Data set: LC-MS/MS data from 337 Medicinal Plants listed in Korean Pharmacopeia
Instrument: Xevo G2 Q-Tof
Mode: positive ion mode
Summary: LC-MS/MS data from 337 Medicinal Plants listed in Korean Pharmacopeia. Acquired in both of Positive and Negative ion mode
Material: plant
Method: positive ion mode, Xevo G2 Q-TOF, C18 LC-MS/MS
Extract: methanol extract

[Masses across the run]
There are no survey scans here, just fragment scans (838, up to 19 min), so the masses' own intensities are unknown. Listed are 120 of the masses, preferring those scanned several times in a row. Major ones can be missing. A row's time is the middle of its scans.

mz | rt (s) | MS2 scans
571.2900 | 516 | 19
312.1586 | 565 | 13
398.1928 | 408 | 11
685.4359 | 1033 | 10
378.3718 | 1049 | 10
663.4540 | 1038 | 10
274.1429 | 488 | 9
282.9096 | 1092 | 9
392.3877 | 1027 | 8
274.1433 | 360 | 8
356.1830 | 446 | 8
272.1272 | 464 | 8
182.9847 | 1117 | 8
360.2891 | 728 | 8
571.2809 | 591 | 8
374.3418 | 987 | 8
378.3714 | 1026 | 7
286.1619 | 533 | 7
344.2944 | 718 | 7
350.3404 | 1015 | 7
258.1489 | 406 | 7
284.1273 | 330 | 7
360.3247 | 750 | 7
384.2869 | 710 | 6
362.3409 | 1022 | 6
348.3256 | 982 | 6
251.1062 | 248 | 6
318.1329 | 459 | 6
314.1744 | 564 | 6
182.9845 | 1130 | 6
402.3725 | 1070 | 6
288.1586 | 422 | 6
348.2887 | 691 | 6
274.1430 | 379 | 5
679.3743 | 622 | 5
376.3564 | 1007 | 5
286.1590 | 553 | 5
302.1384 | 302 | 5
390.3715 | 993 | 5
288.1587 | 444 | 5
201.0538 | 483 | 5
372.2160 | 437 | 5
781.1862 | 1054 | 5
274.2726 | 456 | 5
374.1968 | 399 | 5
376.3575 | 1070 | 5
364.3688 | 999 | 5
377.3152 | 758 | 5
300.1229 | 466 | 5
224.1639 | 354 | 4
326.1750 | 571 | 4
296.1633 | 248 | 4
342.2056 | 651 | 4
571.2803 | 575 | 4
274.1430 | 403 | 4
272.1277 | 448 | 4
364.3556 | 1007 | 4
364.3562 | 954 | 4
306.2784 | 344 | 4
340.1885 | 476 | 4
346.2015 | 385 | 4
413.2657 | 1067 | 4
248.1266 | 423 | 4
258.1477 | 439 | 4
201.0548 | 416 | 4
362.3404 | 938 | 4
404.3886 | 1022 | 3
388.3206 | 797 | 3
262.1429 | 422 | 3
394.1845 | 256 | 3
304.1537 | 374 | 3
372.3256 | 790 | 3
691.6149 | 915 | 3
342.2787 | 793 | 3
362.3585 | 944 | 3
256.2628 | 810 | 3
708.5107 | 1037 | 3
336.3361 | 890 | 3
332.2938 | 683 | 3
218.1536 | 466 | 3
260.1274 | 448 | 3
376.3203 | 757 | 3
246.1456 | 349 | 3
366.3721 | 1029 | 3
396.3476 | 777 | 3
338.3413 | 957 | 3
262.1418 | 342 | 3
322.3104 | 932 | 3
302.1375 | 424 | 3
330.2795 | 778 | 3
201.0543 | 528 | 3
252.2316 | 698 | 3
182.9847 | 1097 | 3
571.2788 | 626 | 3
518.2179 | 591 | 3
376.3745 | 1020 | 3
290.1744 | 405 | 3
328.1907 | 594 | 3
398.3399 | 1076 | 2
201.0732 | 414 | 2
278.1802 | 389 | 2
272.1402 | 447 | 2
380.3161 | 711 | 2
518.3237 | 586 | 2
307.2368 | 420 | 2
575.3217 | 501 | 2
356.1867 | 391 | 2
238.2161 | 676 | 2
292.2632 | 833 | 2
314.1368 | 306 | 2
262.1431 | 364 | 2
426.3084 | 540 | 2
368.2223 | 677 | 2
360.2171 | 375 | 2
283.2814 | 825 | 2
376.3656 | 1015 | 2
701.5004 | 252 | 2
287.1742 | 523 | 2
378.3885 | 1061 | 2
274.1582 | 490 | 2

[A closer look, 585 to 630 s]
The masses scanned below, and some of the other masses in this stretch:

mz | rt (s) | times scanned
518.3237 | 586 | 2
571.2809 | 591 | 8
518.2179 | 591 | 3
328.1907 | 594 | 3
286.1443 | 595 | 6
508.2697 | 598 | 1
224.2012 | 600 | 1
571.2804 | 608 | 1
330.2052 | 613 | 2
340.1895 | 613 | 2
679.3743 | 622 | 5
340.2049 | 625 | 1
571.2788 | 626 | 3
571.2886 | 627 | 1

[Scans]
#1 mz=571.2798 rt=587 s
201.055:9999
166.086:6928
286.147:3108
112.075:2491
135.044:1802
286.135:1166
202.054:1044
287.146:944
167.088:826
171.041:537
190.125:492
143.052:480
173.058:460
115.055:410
The ion is C34H39N2O6+. A better scan would help confirm this.
Peak formulas, by exact mass:
  112.075 = C6H10NO+
  135.044 = C8H7O2+
  166.086 = C9H12NO2+
  173.058 = C11H9O2+
  201.055 = C12H9O3+
  287.146 = C14H23O6+

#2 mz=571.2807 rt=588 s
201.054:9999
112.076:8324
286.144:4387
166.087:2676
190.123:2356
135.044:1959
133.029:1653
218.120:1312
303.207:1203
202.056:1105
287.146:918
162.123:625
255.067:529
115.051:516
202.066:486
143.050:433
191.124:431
The ion is C34H39N2O6+. Class: Benzodioxoles.
Peak formulas, by exact mass:
  112.076 = C6H10NO+
  115.051 = C4H7N2O2+
  133.029 = C8H5O2+
  135.044 = C8H7O2+
  201.054 = C12H9O3+
  286.144 = C17H20NO3+

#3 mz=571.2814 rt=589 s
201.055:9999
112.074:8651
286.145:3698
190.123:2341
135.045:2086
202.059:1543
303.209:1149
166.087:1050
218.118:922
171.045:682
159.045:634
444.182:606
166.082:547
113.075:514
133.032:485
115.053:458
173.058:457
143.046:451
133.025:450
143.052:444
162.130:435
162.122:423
The ion is C34H39N2O6+. Class: Benzodioxoles.
Peak formulas, by exact mass:
  112.074 = C6H10NO+
  115.053 = C9H7+
  143.046 = C5H7N2O3+
  171.045 = C11H7O2+
  173.058 = C11H9O2+
  190.123 = C12H16NO+
  201.055 = C12H9O3+
  218.118 = C13H16NO2+
  303.209 = C23H27+

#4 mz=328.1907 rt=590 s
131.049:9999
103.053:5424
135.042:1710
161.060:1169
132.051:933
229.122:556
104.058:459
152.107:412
The ion is C20H26NO3+. Class: Benzodioxoles.
Peak formulas, by exact mass:
  103.053 = C8H7+
  131.049 = C9H7O+
  135.042 = C8H7O2+
  152.107 = C9H14NO+
  161.060 = C10H9O2+
  229.122 = C15H17O2+ (loss of C5H9NO)

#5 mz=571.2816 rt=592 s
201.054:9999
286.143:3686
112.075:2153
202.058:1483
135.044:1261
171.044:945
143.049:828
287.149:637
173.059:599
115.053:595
The ion is C34H39N2O6+.
Peak formulas, by exact mass:
  112.075 = C6H10NO+
  115.053 = C9H7+
  135.044 = C8H7O2+
  143.049 = C10H7O+
  171.044 = C11H7O2+
  173.059 = C11H9O2+
  201.054 = C12H9O3+
  286.143 = C17H20NO3+

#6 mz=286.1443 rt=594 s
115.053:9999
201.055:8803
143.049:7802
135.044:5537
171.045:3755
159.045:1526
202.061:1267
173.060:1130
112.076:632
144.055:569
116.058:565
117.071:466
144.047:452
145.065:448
Piperine, C17H19NO3, [M+H]+, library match (level 2). SMILES O=C(C=CC=Cc1ccc2c(c1)OCO2)N1CCCCC1 Isomers are not excluded. (Alkaloids and derivatives).
Peak formulas, by exact mass:
  112.076 = C6H10NO+ (*C(=O)N1CCCCC1)
  115.053 = C9H7+
  117.071 = C9H9+
  135.044 = C8H7O2+
  143.049 = C10H7O+
  173.060 = C11H9O2+ (*C=CC=Cc1ccc2c(c1)OCO2)
  201.055 = C12H9O3+ (*C(=O)C=CC=Cc1ccc2c(c1)OCO2)

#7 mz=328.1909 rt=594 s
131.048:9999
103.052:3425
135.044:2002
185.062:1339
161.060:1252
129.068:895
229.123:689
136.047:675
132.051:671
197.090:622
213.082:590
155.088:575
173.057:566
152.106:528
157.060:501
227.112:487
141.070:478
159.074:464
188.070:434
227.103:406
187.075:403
Ion formula probably C20H26NO3+.
Peak formulas, by exact mass:
  129.068 = C10H9+
  131.048 = C9H7O+
  135.044 = C8H7O2+
  141.070 = C11H9+
  152.106 = C9H14NO+
  161.060 = C10H9O2+
  173.057 = C11H9O2+
  187.075 = C12H11O2+
  188.070 = C11H10NO2+
  229.123 = C15H17O2+ (loss of C5H9NO)

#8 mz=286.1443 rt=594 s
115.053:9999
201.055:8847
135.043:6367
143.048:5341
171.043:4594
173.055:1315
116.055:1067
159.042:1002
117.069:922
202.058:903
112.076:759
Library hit: Piperine; C17H19NO3; [M+H]+; O=C(C=CC=Cc1ccc2c(c1)OCO2)N1CCCCC1. A positional isomer or stereoisomer could give the same spectrum. (Alkaloids and derivatives).
Peak formulas, by exact mass:
  112.076 = C6H10NO+ (*C(=O)N1CCCCC1)
  115.053 = C9H7+
  117.069 = C9H9+
  135.043 = C8H7O2+
  143.048 = C10H7O+
  159.042 = C10H7O2+
  171.043 = C11H7O2+
  201.055 = C12H9O3+ (*C(=O)C=CC=Cc1ccc2c(c1)OCO2)

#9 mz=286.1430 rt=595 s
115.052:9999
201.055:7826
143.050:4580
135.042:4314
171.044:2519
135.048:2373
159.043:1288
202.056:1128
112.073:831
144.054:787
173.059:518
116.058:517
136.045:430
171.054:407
[M+H]+, C17H19NO3, c1(C=CC=CC(=O)N2CCCCC2)ccc2c(c1)OCO2, Piperine [level 2]. (Alkaloids and derivatives).
Peak formulas, by exact mass:
  115.052 = C9H7+
  135.042 = C8H7O2+
  143.050 = C10H7O+
  159.043 = C10H7O2+
  171.044 = C11H7O2+
  173.059 = C11H9O2+ (*C=CC=Cc1ccc2c(c1)OCO2)
  201.055 = C12H9O3+ (*C(=O)C=CC=Cc1ccc2c(c1)OCO2)

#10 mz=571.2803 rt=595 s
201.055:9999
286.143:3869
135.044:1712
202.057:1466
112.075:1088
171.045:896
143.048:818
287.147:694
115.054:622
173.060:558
The ion is C34H39N2O6+. Class: Benzodioxoles.
Peak formulas, by exact mass:
  112.075 = C6H10NO+
  115.054 = C9H7+
  135.044 = C8H7O2+
  143.048 = C10H7O+
  173.060 = C11H9O2+
  201.055 = C12H9O3+
  286.143 = C17H20NO3+

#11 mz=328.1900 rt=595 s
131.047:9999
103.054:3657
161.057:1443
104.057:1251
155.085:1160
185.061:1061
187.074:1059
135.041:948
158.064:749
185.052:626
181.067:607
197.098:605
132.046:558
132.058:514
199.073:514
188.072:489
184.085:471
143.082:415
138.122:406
The ion is C20H26NO3+. A better scan would help confirm this. Some main peaks are unassigned, so the spectrum may be mixed.

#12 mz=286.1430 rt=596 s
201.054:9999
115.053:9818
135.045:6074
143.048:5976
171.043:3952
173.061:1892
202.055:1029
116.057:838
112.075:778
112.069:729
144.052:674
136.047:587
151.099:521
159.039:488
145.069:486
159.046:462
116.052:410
Piperine, C17H19NO3, [M+H]+, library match (level 2). SMILES O=C(C=CC=Cc1ccc2c(c1)OCO2)N1CCCCC1.
Peak formulas, by exact mass:
  112.075 = C6H10NO+ (*C(=O)N1CCCCC1)
  115.053 = C9H7+
  143.048 = C10H7O+
  171.043 = C11H7O2+
  201.054 = C12H9O3+ (*C(=O)C=CC=Cc1ccc2c(c1)OCO2)

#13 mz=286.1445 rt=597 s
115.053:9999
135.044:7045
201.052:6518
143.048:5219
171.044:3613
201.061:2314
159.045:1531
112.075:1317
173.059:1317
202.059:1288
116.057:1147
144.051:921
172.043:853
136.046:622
C17H19NO3, [M+H]+: Piperine or an isomer (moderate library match). O=C(C=CC=Cc1ccc2c(c1)OCO2)N1CCCCC1.
Peak formulas, by exact mass:
  112.075 = C6H10NO+
  115.053 = C9H7+
  135.044 = C8H7O2+
  143.048 = C10H7O+
  171.044 = C11H7O2+
  173.059 = C11H9O2+
  201.052 = C12H9O3+ (loss of C5H11N)

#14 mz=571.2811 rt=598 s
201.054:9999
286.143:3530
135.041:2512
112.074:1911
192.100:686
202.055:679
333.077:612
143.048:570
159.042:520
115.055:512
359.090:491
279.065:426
The ion is C34H39N2O6+. Class: Benzodioxoles.
Peak formulas, by exact mass:
  112.074 = C6H10NO+
  143.048 = C10H7O+
  159.042 = C10H7O2+
  192.100 = C11H14NO2+
  201.054 = C12H9O3+
  279.065 = C17H11O4+
  286.143 = C17H20NO3+
  359.090 = C22H15O5+

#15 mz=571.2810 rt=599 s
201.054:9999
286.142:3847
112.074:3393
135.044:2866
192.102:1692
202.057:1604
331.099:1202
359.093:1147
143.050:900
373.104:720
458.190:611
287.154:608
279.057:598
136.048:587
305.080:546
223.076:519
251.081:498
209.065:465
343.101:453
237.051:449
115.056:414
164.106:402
The ion is C34H39N2O6+.
Peak formulas, by exact mass:
  135.044 = C8H7O2+
  164.106 = C10H14NO+
  192.102 = C11H14NO2+
  201.054 = C12H9O3+
  223.076 = C15H11O2+
  237.051 = C10H9N2O5+
  251.081 = C15H11N2O2+
  279.057 = C12H11N2O6+
  286.142 = C17H20NO3+
  287.154 = C20H19N2+
  305.080 = C19H13O4+
  373.104 = C23H17O5+
  458.190 = C28H28NO5+

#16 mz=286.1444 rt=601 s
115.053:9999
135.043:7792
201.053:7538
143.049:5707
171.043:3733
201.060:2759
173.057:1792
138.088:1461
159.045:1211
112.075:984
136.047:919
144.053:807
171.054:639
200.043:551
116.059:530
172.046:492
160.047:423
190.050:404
[M+H]+ of C17H19NO3. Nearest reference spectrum Piperine, c12cc(C=CC=CC(=O)N3CCCCC3)ccc1OCO2; the fit is partial, so an isomer is as likely.
Peak formulas, by exact mass:
  112.075 = C6H10NO+
  115.053 = C9H7+
  135.043 = C8H7O2+
  143.049 = C10H7O+
  171.043 = C11H7O2+
  173.057 = C11H9O2+
  201.053 = C12H9O3+ (loss of C5H11N)

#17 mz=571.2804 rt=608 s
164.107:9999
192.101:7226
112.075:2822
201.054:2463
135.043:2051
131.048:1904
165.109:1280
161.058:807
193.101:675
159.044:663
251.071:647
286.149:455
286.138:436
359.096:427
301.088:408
Ion C34H39N2O6+, likely [M+H]+ of C34H38N2O6; structure open. Class: Benzodioxoles.
Ranked candidates for C34H38N2O6 [M+H]+:
  O=C(C1C=CC(c2ccc3c(c2)OCO3)C(C=Cc2ccc3c(c2)OCO3)C1C(=O)N1CCCCC1)N1CCCCC1: 0.06
  O=C(C=CC1C(C(=O)N2CCCCC2)C(C=Cc2ccc3c(c2)OCO3)C1c1ccc2c(c1)OCO2)N1CCCCC1: 0.05
  not listed: 0.89
Peak formulas, by exact mass:
  112.075 = C6H10NO+
  131.048 = C9H7O+
  135.043 = C8H7O2+
  159.044 = C10H7O2+
  161.058 = C10H9O2+
  164.107 = C10H14NO+
  192.101 = C11H14NO2+
  193.101 = C15H13+
  201.054 = C12H9O3+

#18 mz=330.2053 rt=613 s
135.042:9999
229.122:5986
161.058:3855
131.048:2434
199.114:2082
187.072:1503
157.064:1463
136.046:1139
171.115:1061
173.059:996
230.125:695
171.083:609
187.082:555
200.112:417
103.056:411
The ion is C20H28NO3+. Class: Benzodioxoles.
Peak formulas, by exact mass:
  131.048 = C9H7O+
  135.042 = C8H7O2+
  157.064 = C11H9O+
  161.058 = C10H9O2+
  171.115 = C13H15+
  173.059 = C11H9O2+
  229.122 = C15H17O2+

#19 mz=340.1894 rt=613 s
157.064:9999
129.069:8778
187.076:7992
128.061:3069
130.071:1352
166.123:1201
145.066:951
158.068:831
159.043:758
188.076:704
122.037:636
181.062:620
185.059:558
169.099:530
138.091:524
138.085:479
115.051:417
Ion formula probably C21H26NO3+.
Peak formulas, by exact mass:
  129.069 = C10H9+
  138.091 = C8H12NO+
  157.064 = C11H9O+
  159.043 = C10H7O2+
  166.123 = C10H16NO+
  169.099 = C13H13+
  185.059 = C12H9O2+
  187.076 = C12H11O2+

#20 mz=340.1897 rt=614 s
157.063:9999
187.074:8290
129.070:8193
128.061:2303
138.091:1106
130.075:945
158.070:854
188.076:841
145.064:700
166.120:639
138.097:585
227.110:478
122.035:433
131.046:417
The ion is C21H26NO3+.
Peak formulas, by exact mass:
  129.070 = C10H9+
  138.091 = C8H12NO+
  145.064 = C10H9O+
  157.063 = C11H9O+
  187.074 = C12H11O2+

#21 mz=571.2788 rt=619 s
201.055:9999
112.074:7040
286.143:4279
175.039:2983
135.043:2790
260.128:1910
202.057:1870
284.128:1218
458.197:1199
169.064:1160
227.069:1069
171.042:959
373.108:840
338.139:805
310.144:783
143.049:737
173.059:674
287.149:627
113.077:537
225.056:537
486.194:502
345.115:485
The ion is C34H39N2O6+. Class: Benzodioxoles.
Peak formulas, by exact mass:
  112.074 = C6H10NO+
  135.043 = C8H7O2+
  143.049 = C10H7O+
  169.064 = C12H9O+
  171.042 = C11H7O2+
  173.059 = C11H9O2+
  175.039 = C10H7O3+
  201.055 = C12H9O3+
  227.069 = C14H11O3+
  260.128 = C15H18NO3+
  284.128 = C17H18NO3+
  286.143 = C17H20NO3+
  310.144 = C19H20NO3+

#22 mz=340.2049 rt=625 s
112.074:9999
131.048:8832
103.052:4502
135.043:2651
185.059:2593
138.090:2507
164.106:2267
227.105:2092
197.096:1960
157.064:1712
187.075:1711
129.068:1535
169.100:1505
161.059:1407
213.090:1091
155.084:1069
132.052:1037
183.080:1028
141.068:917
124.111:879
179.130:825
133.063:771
Small ions: 124.111 C8H14N+. Formula candidates: C17H30N3O2S+, score 0.15. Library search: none.

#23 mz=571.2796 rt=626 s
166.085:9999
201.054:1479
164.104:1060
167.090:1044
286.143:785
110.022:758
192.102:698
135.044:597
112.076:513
The ion is C34H39N2O6+. A better scan would help confirm this.
Peak formulas, by exact mass:
  110.022 = C5H4NO2+
  112.076 = C6H10NO+
  135.044 = C8H7O2+
  166.085 = C9H12NO2+
  192.102 = C11H14NO2+
  201.054 = C12H9O3+
  286.143 = C17H20NO3+

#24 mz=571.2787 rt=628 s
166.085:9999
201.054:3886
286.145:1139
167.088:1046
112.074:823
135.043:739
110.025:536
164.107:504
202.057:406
The ion is C34H39N2O6+. A better scan would help confirm this.
Peak formulas, by exact mass:
  112.074 = C6H10NO+
  135.043 = C8H7O2+
  166.085 = C9H12NO2+
  201.054 = C12H9O3+

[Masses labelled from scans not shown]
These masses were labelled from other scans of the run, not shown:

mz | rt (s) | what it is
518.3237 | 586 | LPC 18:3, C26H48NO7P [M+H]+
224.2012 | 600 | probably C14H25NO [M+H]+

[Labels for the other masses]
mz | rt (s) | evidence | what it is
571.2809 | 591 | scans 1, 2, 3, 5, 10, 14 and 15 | probably C34H39N2O6+
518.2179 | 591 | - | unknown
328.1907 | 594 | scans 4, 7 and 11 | C20H26NO3+
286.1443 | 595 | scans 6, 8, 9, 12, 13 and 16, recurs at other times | putatively Piperine, C17H19NO3 [M+H]+ (perhaps background, or a peak's tail)
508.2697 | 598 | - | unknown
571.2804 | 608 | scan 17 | probably C34H38N2O6 [M+H]+
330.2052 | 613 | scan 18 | C20H28NO3+
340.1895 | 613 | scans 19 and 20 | tentatively C21H26NO3+
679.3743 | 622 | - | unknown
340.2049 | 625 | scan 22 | unknown
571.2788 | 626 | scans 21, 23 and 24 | C34H39N2O6+
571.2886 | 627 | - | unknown